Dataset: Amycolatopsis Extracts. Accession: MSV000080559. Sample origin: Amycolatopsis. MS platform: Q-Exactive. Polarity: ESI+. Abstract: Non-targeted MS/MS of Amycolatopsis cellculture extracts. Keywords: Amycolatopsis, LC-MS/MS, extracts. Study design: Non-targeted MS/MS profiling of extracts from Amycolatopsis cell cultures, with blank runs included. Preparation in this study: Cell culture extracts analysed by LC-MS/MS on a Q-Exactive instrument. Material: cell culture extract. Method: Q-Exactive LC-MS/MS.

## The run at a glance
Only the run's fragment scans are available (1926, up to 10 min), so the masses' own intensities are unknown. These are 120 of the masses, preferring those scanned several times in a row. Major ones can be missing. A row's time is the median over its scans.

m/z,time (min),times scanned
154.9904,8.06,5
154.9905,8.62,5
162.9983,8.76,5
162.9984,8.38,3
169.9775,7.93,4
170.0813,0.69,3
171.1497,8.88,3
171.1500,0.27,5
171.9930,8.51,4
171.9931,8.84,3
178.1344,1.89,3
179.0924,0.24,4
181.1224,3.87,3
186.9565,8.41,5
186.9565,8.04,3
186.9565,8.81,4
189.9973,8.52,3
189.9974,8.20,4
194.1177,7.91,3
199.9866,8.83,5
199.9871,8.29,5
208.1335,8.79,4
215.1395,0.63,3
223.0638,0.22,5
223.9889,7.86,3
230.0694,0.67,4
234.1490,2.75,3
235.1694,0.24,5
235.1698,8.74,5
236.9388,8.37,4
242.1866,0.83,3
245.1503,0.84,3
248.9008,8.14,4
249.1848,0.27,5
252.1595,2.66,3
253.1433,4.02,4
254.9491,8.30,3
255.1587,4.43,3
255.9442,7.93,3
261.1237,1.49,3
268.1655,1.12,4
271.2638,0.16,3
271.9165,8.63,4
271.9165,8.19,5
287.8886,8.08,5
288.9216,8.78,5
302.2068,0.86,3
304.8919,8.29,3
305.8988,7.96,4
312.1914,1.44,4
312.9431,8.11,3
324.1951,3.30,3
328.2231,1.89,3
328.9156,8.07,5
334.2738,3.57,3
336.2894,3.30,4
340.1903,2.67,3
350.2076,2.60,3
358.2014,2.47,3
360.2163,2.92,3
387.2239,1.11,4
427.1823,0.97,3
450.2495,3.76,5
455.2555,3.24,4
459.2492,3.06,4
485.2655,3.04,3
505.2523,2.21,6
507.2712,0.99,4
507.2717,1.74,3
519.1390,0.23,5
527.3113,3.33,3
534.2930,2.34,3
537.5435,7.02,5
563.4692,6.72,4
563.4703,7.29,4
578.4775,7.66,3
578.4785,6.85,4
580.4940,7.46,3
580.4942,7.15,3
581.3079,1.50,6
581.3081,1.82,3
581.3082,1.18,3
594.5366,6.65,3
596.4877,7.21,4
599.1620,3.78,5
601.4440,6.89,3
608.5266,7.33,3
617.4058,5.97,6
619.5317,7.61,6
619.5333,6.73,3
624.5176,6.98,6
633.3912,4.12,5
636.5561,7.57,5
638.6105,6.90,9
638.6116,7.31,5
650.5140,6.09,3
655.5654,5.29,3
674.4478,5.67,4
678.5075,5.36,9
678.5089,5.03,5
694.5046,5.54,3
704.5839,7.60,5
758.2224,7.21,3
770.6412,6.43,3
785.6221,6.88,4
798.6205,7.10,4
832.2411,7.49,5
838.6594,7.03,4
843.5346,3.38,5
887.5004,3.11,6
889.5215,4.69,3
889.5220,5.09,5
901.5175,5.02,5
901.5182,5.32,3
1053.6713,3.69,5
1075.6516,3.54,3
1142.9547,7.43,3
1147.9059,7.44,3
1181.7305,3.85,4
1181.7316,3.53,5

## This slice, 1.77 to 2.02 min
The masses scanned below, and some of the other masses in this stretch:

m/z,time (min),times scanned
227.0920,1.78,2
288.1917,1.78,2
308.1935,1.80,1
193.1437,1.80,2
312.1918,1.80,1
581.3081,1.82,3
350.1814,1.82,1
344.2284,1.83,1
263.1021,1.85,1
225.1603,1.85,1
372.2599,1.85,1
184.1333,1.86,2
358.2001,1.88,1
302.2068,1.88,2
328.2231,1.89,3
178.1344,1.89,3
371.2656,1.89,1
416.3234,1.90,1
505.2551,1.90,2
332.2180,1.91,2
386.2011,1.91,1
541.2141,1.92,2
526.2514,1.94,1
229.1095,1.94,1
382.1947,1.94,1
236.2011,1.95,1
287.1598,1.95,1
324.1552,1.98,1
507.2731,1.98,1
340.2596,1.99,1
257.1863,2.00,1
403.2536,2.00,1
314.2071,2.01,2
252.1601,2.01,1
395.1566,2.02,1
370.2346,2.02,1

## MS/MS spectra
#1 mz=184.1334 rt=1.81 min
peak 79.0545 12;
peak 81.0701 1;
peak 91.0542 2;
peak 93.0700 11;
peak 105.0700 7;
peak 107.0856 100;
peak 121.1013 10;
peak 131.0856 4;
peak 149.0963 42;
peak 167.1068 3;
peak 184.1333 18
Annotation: The ion is C10H18NO2+. Likely class: Carboxylic acids and derivatives.
Fragment ions: m/z 184.1333 C10H18NO2+ (precursor) | m/z 149.0963 C10H13O+ (loss of H2O + NH3) | m/z 121.1013 C9H13+ (loss of CH5NO2) | m/z 107.0856 C8H11+ (loss of C2H7NO2) | m/z 105.0700 C8H9+ | m/z 93.0700 C7H9+ (loss of C3H9NO2) | m/z 79.0545 C6H7+ (loss of C4H11NO2)

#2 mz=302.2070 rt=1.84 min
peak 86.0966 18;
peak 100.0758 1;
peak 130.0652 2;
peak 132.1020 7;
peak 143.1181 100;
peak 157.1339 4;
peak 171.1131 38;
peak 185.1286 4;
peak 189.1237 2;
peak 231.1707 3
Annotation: C14H28N3O4+; most likely C14H27N3O4 as [M+H]+. No structure assigned.
Fragment ions: m/z 185.1286 C9H17N2O2+ (loss of C5H11NO2) | m/z 171.1131 C8H15N2O2+ (loss of C6H13NO2) | m/z 157.1339 C8H17N2O+ (loss of C6H11NO3) | m/z 143.1181 C7H15N2O+ (loss of C7H13NO3) | m/z 132.1020 C6H14NO2+ (loss of C8H14N2O2) | m/z 86.0966 C5H12N+
Possible structures for C14H27N3O4 [M+H]+ (probability): 0.09 Ala-Val-Leu, CC(C)CC(NC(=O)C(NC(=O)C(C)N)C(C)C)C(=O)O | 0.06 Ala-Val-Ile, CCC(C)C(NC(=O)C(NC(=O)C(C)N)C(C)C)C(=O)O | 0.85 something else

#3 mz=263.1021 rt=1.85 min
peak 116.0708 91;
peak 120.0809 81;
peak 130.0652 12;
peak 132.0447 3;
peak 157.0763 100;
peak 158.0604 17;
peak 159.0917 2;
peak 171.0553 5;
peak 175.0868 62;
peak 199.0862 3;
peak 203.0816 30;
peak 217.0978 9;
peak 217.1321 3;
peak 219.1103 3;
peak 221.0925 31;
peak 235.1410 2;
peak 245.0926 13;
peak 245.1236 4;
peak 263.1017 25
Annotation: The ion is C13H15N2O4+.
Fragment ions: m/z 263.1017 C13H15N2O4+ (precursor) | m/z 245.0926 C13H13N2O3+ (loss of H2O) | m/z 221.0925 C11H13N2O3+ (loss of C2H2O) | m/z 217.0978 C12H13N2O2+ (loss of CH2O2) | m/z 203.0816 C11H11N2O2+ (loss of C2H4O2) | m/z 175.0868 C10H11N2O+ (loss of C3H4O3) | m/z 171.0553 C10H7N2O+ (loss of C3H8O3) | m/z 158.0604 C10H8NO+ (loss of C3H7NO3) | m/z 157.0763 C10H9N2+ (loss of C3H6O4) | m/z 130.0652 C9H8N+ (loss of C4H7NO4) | m/z 120.0809 C8H10N+ (loss of C5H5NO4) | m/z 116.0708 C5H10NO2+ (loss of C8H5NO2)
Possible structures for C13H14N2O4 [M+H]+ (probability): 0.16 CC(=O)N1C(C(=O)O)CC2(O)c3ccccc3NC12 | 0.84 something else

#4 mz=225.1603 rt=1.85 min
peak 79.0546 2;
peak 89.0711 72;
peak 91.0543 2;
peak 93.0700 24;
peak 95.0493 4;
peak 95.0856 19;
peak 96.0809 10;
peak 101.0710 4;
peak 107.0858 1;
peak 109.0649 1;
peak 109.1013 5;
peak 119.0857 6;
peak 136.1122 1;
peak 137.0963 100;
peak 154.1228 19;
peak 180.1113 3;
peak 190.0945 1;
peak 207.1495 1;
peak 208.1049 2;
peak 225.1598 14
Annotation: The ion is C12H21N2O2+. Likely class: Carboxylic acids and derivatives.
Fragment ions: m/z 225.1598 C12H21N2O2+ (precursor) | m/z 154.1228 C9H16NO+ (loss of C3H5NO) | m/z 137.0963 C9H13O+ (loss of C3H8N2O) | m/z 119.0857 C9H11+ (loss of C3H10N2O2) | m/z 109.1013 C8H13+ (loss of C4H8N2O2) | m/z 101.0710 C4H9N2O+ (loss of C8H12O) | m/z 96.0809 C6H10N+ (loss of C6H11NO2) | m/z 95.0856 C7H11+ (loss of C5H10N2O2) | m/z 95.0493 C6H7O+ (loss of C6H14N2O) | m/z 93.0700 C7H9+ (loss of C5H12N2O2) | m/z 89.0711 C3H9N2O+ (loss of C9H12O)

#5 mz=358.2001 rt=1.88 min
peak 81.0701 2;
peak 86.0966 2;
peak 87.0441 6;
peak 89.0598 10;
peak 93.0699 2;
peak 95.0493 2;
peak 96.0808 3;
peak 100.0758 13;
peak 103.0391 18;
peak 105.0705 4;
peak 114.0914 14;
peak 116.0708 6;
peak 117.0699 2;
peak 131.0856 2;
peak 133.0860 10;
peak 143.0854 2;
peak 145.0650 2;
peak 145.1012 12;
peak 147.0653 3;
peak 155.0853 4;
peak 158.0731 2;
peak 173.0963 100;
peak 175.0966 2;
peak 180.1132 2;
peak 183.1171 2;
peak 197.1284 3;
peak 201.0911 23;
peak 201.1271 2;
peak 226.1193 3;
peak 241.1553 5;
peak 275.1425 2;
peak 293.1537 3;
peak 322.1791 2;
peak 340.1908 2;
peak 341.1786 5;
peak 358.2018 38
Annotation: Tentative composition C21H28NO4+. Possibly formed in the source.
Fragment ions: m/z 358.2018 C21H28NO4+ (precursor) | m/z 201.0911 C13H13O2+ (loss of C8H15NO2) | m/z 173.0963 C12H13O+ (loss of C9H15NO3) | m/z 155.0853 C12H11+ | m/z 145.1012 C11H13+ | m/z 116.0708 C5H10NO2+ | m/z 114.0914 C6H12NO+ | m/z 105.0705 C8H9+ | m/z 103.0391 C4H7O3+ | m/z 100.0758 C5H10NO+ | m/z 87.0441 C4H7O2+

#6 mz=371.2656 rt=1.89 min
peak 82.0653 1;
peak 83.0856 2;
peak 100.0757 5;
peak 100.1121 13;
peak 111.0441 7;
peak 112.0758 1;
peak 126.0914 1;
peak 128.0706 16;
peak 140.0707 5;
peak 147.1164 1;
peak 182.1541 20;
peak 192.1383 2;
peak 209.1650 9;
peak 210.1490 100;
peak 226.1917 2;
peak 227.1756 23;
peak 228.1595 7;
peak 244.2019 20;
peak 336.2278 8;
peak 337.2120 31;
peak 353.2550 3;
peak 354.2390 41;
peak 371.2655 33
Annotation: The ion is C18H35N4O4+.
Fragment ions: m/z 371.2655 C18H35N4O4+ (precursor) | m/z 354.2390 C18H32N3O4+ (loss of NH3) | m/z 336.2278 C18H30N3O3+ (loss of H2O + NH3) | m/z 244.2019 C12H26N3O2+ (loss of C6H9NO2) | m/z 228.1595 C12H22NO3+ (loss of C6H13N3O) | m/z 227.1756 C12H23N2O2+ (loss of C6H12N2O2) | m/z 210.1490 C12H20NO2+ (loss of C6H15N3O2) | m/z 209.1650 C12H21N2O+ (loss of C6H14N2O3) | m/z 182.1541 C11H20NO+ (loss of C7H15N3O3) | m/z 140.0707 C7H10NO2+ | m/z 128.0706 C6H10NO2+ | m/z 111.0441 C6H7O2+ | m/z 100.1121 C6H14N+ | m/z 100.0757 C5H10NO+

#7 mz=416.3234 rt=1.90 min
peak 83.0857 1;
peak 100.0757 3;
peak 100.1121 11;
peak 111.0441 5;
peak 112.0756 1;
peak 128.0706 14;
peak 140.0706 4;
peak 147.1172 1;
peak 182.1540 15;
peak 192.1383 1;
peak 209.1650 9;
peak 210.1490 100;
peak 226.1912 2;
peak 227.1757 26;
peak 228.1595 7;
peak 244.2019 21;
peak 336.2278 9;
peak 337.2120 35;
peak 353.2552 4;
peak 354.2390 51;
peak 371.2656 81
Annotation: Neutral losses: C2H7N to 371.2656. Fragments with one fitting formula: 100.1121 C6H14N+.

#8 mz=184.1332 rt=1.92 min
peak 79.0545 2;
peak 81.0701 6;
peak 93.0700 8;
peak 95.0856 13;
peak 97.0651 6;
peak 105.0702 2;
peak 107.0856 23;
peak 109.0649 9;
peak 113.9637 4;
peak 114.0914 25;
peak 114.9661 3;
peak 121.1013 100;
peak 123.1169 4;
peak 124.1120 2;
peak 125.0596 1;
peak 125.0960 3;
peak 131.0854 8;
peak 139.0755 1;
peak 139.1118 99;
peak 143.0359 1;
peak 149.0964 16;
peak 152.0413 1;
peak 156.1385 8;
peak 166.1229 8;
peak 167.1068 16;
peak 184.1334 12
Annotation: The ion is C10H18NO2+.
Fragment ions: m/z 184.1334 C10H18NO2+ (precursor) | m/z 167.1068 C10H15O2+ (loss of NH3) | m/z 166.1229 C10H16NO+ (loss of H2O) | m/z 156.1385 C9H18NO+ (loss of CO) | m/z 149.0964 C10H13O+ (loss of H2O + NH3) | m/z 139.1118 C9H15O+ (loss of CH3NO) | m/z 131.0854 C10H11+ (loss of 2 H2O + NH3) | m/z 121.1013 C9H13+ (loss of CH5NO2) | m/z 114.0914 C6H12NO+ (loss of C4H6O) | m/z 109.0649 C7H9O+ (loss of C3H9NO) | m/z 107.0856 C8H11+ (loss of C2H7NO2) | m/z 97.0651 C6H9O+ (loss of C4H9NO) | m/z 95.0856 C7H11+ (loss of C3H7NO2) | m/z 93.0700 C7H9+ (loss of C3H9NO2) | m/z 81.0701 C6H9+ (loss of C4H9NO2)

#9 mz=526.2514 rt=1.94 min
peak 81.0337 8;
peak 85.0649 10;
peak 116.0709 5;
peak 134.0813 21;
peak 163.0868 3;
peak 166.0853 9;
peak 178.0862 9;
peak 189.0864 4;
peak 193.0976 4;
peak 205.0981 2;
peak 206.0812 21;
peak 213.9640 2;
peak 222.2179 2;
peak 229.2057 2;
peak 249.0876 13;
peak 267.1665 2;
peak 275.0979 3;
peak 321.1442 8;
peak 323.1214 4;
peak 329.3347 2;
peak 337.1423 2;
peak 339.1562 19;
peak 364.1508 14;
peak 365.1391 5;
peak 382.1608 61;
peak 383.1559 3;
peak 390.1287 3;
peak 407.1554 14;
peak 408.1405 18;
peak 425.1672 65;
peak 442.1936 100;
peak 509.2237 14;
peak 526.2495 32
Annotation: Neutral losses: NH3 to 509.2237. Fragments with one fitting formula: 134.0813 C5H12NO3+.

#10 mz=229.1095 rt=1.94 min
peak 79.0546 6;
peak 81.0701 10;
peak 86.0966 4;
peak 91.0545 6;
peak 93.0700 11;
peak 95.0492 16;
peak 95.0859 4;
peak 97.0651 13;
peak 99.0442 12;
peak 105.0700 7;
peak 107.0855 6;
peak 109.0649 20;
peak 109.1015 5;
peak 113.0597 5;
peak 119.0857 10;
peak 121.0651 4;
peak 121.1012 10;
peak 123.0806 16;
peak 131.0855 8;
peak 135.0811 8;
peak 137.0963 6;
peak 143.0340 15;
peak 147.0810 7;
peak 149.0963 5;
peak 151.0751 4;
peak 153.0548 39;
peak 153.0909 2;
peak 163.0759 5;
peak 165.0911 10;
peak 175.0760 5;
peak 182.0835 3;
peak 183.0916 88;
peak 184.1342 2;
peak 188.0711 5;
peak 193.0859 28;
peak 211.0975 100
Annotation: Fragments with one fitting formula: 135.0811 C9H11O+, 121.1012 C9H13+, 119.0857 C9H11+, 109.1015 C8H13+, 107.0855 C8H11+, 105.0700 C8H9+, 97.0651 C6H9O+, 93.0700 C7H9+, 91.0545 C7H7+, 81.0701 C6H9+, 79.0546 C6H7+.

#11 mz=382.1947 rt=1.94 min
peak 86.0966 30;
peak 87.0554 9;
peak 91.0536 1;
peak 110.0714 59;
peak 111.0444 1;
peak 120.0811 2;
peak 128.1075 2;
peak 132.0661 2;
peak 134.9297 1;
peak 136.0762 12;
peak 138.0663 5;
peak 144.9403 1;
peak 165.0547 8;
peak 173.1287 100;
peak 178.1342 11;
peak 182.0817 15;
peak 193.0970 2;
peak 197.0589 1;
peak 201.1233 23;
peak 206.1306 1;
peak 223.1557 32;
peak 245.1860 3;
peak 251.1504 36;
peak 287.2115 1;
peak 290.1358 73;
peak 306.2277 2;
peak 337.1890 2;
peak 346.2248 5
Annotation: C18H28N3O6+; most likely C18H27N3O6 as [M+H]+. No structure assigned. Likely class: Polypeptides.
Fragment ions: m/z 290.1358 C11H20N3O6+ (loss of C7H8) | m/z 251.1504 C11H23O6+ (loss of C7H5N3) | m/z 223.1557 C13H21NO2+• | m/z 201.1233 C9H17N2O3+ (loss of C9H11NO3) | m/z 182.0817 C9H12NO3+ | m/z 178.1342 C10H16N3+ | m/z 173.1287 C8H17N2O2+ | m/z 165.0547 C9H9O3+ | m/z 138.0663 C6H8N3O+ | m/z 136.0762 C8H10NO+ | m/z 110.0714 C5H8N3+ | m/z 87.0554 C3H7N2O+ | m/z 86.0966 C5H12N+
Possible structures for C18H27N3O6 [M+H]+ (probability): 0.06 Ser-Ile-Tyr, CCC(C)C(NC(=O)C(N)CO)C(=O)NC(Cc1ccc(O)cc1)C(=O)O | 0.06 Ser-Leu-Tyr, CC(C)CC(NC(=O)C(N)CO)C(=O)NC(Cc1ccc(O)cc1)C(=O)O | 0.88 something else

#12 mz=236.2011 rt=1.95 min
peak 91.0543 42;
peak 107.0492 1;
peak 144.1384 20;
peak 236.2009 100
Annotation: C15H26NO+; most likely C15H25NO as [M+H]+. No structure assigned. Likely class: Benzene and substituted derivatives.
Fragment ions: m/z 236.2009 C15H26NO+ (precursor) | m/z 144.1384 C8H18NO+ (loss of C7H8) | m/z 91.0543 C7H7+ (loss of C8H19NO)

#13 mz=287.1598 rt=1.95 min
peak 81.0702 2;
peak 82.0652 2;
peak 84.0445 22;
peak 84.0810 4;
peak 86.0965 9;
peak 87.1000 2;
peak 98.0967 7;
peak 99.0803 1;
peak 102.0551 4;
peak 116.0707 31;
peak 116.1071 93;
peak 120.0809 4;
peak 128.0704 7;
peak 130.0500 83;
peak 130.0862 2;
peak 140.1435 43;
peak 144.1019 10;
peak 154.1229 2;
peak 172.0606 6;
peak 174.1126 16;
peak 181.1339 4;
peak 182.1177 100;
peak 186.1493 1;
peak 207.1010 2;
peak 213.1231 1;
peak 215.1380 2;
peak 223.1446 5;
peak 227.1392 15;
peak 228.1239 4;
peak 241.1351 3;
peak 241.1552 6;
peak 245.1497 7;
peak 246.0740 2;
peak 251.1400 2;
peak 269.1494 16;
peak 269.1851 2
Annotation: C13H23N2O5+; most likely C13H22N2O5 as [M+H]+. No structure assigned. Likely class: Carboxylic acids and derivatives.
Fragment ions: m/z 269.1494 C13H21N2O4+ (loss of H2O) | m/z 245.1497 C11H21N2O4+ (loss of C2H2O) | m/z 241.1552 C12H21N2O3+ (loss of CH2O2) | m/z 227.1392 C11H19N2O3+ (loss of C2H4O2) | m/z 223.1446 C12H19N2O2+ (loss of CH2O2 + H2O) | m/z 182.1177 C10H16NO2+ (loss of C3H7NO3) | m/z 181.1339 C10H17N2O+ (loss of C3H6O4) | m/z 174.1126 C8H16NO3+ (loss of C5H7NO2) | m/z 172.0606 C7H10NO4+ (loss of C6H13NO) | m/z 144.1019 C7H14NO2+ (loss of C6H9NO3) | m/z 140.1435 C9H18N+ (loss of C4H5NO5) | m/z 130.0500 C5H8NO3+ (loss of C8H15NO2) | m/z 128.0704 C6H10NO2+ (loss of C7H13NO3) | m/z 116.1071 C6H14NO+ (loss of C7H9NO4) | m/z 116.0707 C5H10NO2+ (loss of C8H13NO3) | m/z 98.0967 C6H12N+ (loss of C7H11NO5) | m/z 86.0965 C5H12N+ | m/z 84.0810 C5H10N+ | m/z 84.0445 C4H6NO+

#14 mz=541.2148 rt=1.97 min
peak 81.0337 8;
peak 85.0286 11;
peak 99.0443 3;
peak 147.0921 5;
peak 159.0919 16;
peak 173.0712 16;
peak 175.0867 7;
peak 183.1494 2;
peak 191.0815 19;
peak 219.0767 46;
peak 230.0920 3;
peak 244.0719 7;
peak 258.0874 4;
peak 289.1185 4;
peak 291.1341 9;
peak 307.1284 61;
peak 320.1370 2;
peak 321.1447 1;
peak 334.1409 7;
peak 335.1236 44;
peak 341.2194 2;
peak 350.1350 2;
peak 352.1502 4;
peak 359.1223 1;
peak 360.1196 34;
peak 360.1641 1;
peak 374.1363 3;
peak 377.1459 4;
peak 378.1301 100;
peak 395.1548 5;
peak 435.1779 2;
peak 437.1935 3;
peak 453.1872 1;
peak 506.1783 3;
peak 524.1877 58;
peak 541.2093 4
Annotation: Formula candidates: C23H33N4O11+ 0.54; C26H34N2NaO9+ 0.27; C24H37N4O6S2+ 0.12. Under C23H33N4O11+: assigned ions: 524.1877 C23H30N3O11+, 378.1301 C17H20N3O7+, 360.1196 C17H18N3O6+, 335.1236 C16H19N2O6+, 334.1409 C16H20N3O5+, 307.1284 C15H19N2O5+, 291.1341 C15H19N2O4+, 258.0874 C13H12N3O3+, 244.0719 C12H10N3O3+, 219.0767 C11H11N2O3+, 191.0815 C10H11N2O2+, 175.0867 C10H11N2O+, 173.0712 C10H9N2O+, 159.0919 C10H11N2+, 147.0921 C9H11N2+, 85.0286 C4H5O2+, 81.0337 C5H5O+. Neutral losses: NH3 to 524.1877.

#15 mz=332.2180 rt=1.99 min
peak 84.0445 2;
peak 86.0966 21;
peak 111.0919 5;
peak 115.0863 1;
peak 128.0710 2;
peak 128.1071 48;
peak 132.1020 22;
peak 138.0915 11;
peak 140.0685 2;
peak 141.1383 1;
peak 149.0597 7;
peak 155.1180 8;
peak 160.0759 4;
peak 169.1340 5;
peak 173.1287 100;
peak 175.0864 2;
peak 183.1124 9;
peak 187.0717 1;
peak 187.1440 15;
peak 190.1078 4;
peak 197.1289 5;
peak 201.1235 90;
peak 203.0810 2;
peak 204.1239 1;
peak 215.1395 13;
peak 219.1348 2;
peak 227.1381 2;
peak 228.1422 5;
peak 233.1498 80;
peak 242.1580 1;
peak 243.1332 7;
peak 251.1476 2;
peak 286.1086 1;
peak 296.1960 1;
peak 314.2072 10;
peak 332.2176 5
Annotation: C15H30N3O5+; most likely C15H29N3O5 as [M+H]+. No structure assigned. Likely class: Polypeptides.
Fragment ions: m/z 332.2176 C15H30N3O5+ (precursor) | m/z 314.2072 C15H28N3O4+ (loss of H2O) | m/z 243.1332 C11H19N2O4+ (loss of C4H11NO) | m/z 233.1498 C10H21N2O4+ (loss of C5H9NO) | m/z 215.1395 C10H19N2O3+ (loss of C5H11NO2) | m/z 201.1235 C9H17N2O3+ (loss of C6H13NO2) | m/z 197.1289 C10H17N2O2+ (loss of C5H13NO3) | m/z 190.1078 C8H16NO4+ (loss of C7H14N2O) | m/z 187.1440 C9H19N2O2+ (loss of C6H11NO3) | m/z 183.1124 C9H15N2O2+ (loss of C6H15NO3) | m/z 173.1287 C8H17N2O2+ (loss of C7H13NO3) | m/z 169.1340 C9H17N2O+ (loss of C6H13NO4) | m/z 160.0759 C10H10NO+ | m/z 155.1180 C8H15N2O+ (loss of C7H15NO4) | m/z 149.0597 C9H9O2+ | m/z 138.0915 C8H12NO+ (loss of C7H18N2O4) | m/z 132.1020 C6H14NO2+ | m/z 128.1071 C7H14NO+ | m/z 111.0919 C6H11N2+ | m/z 86.0966 C5H12N+
Possible structures for C15H29N3O5 [M+H]+ (probability): 0.08 Val-Thr-Ile, CCC(C)C(NC(=O)C(NC(=O)C(N)C(C)C)C(C)O)C(=O)O | 0.06 Val-Thr-Leu, CC(C)CC(NC(=O)C(NC(=O)C(N)C(C)C)C(C)O)C(=O)O | 0.86 something else

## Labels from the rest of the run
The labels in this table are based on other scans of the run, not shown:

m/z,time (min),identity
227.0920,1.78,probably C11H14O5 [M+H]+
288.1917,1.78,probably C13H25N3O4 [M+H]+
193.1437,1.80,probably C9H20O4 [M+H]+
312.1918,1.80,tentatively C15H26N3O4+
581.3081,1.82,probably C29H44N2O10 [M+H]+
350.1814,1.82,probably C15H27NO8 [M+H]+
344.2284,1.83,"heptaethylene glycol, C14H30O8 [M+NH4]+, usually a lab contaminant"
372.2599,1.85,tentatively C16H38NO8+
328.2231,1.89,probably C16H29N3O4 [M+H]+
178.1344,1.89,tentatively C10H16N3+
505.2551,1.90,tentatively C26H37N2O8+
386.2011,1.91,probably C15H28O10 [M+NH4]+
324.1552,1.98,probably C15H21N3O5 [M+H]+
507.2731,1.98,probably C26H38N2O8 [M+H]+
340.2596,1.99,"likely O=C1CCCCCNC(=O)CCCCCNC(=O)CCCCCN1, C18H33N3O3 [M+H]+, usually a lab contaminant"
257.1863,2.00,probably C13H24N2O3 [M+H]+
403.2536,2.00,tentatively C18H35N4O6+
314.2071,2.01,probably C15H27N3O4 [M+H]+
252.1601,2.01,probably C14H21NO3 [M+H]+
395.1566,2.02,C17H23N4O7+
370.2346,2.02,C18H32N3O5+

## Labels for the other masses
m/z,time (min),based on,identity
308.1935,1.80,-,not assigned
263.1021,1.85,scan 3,C13H15N2O4+
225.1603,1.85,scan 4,C12H21N2O2+
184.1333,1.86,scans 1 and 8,C10H18NO2+
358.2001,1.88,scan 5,tentatively C21H28NO4+
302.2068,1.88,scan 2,probably C14H27N3O4 [M+H]+
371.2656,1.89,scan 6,C18H35N4O4+
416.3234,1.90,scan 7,not assigned
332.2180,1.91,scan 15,probably C15H29N3O5 [M+H]+
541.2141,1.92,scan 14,not assigned
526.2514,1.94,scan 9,not assigned
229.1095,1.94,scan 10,not assigned
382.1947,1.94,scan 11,probably C18H27N3O6 [M+H]+
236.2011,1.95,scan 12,probably C15H25NO [M+H]+
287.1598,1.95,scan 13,probably C13H22N2O5 [M+H]+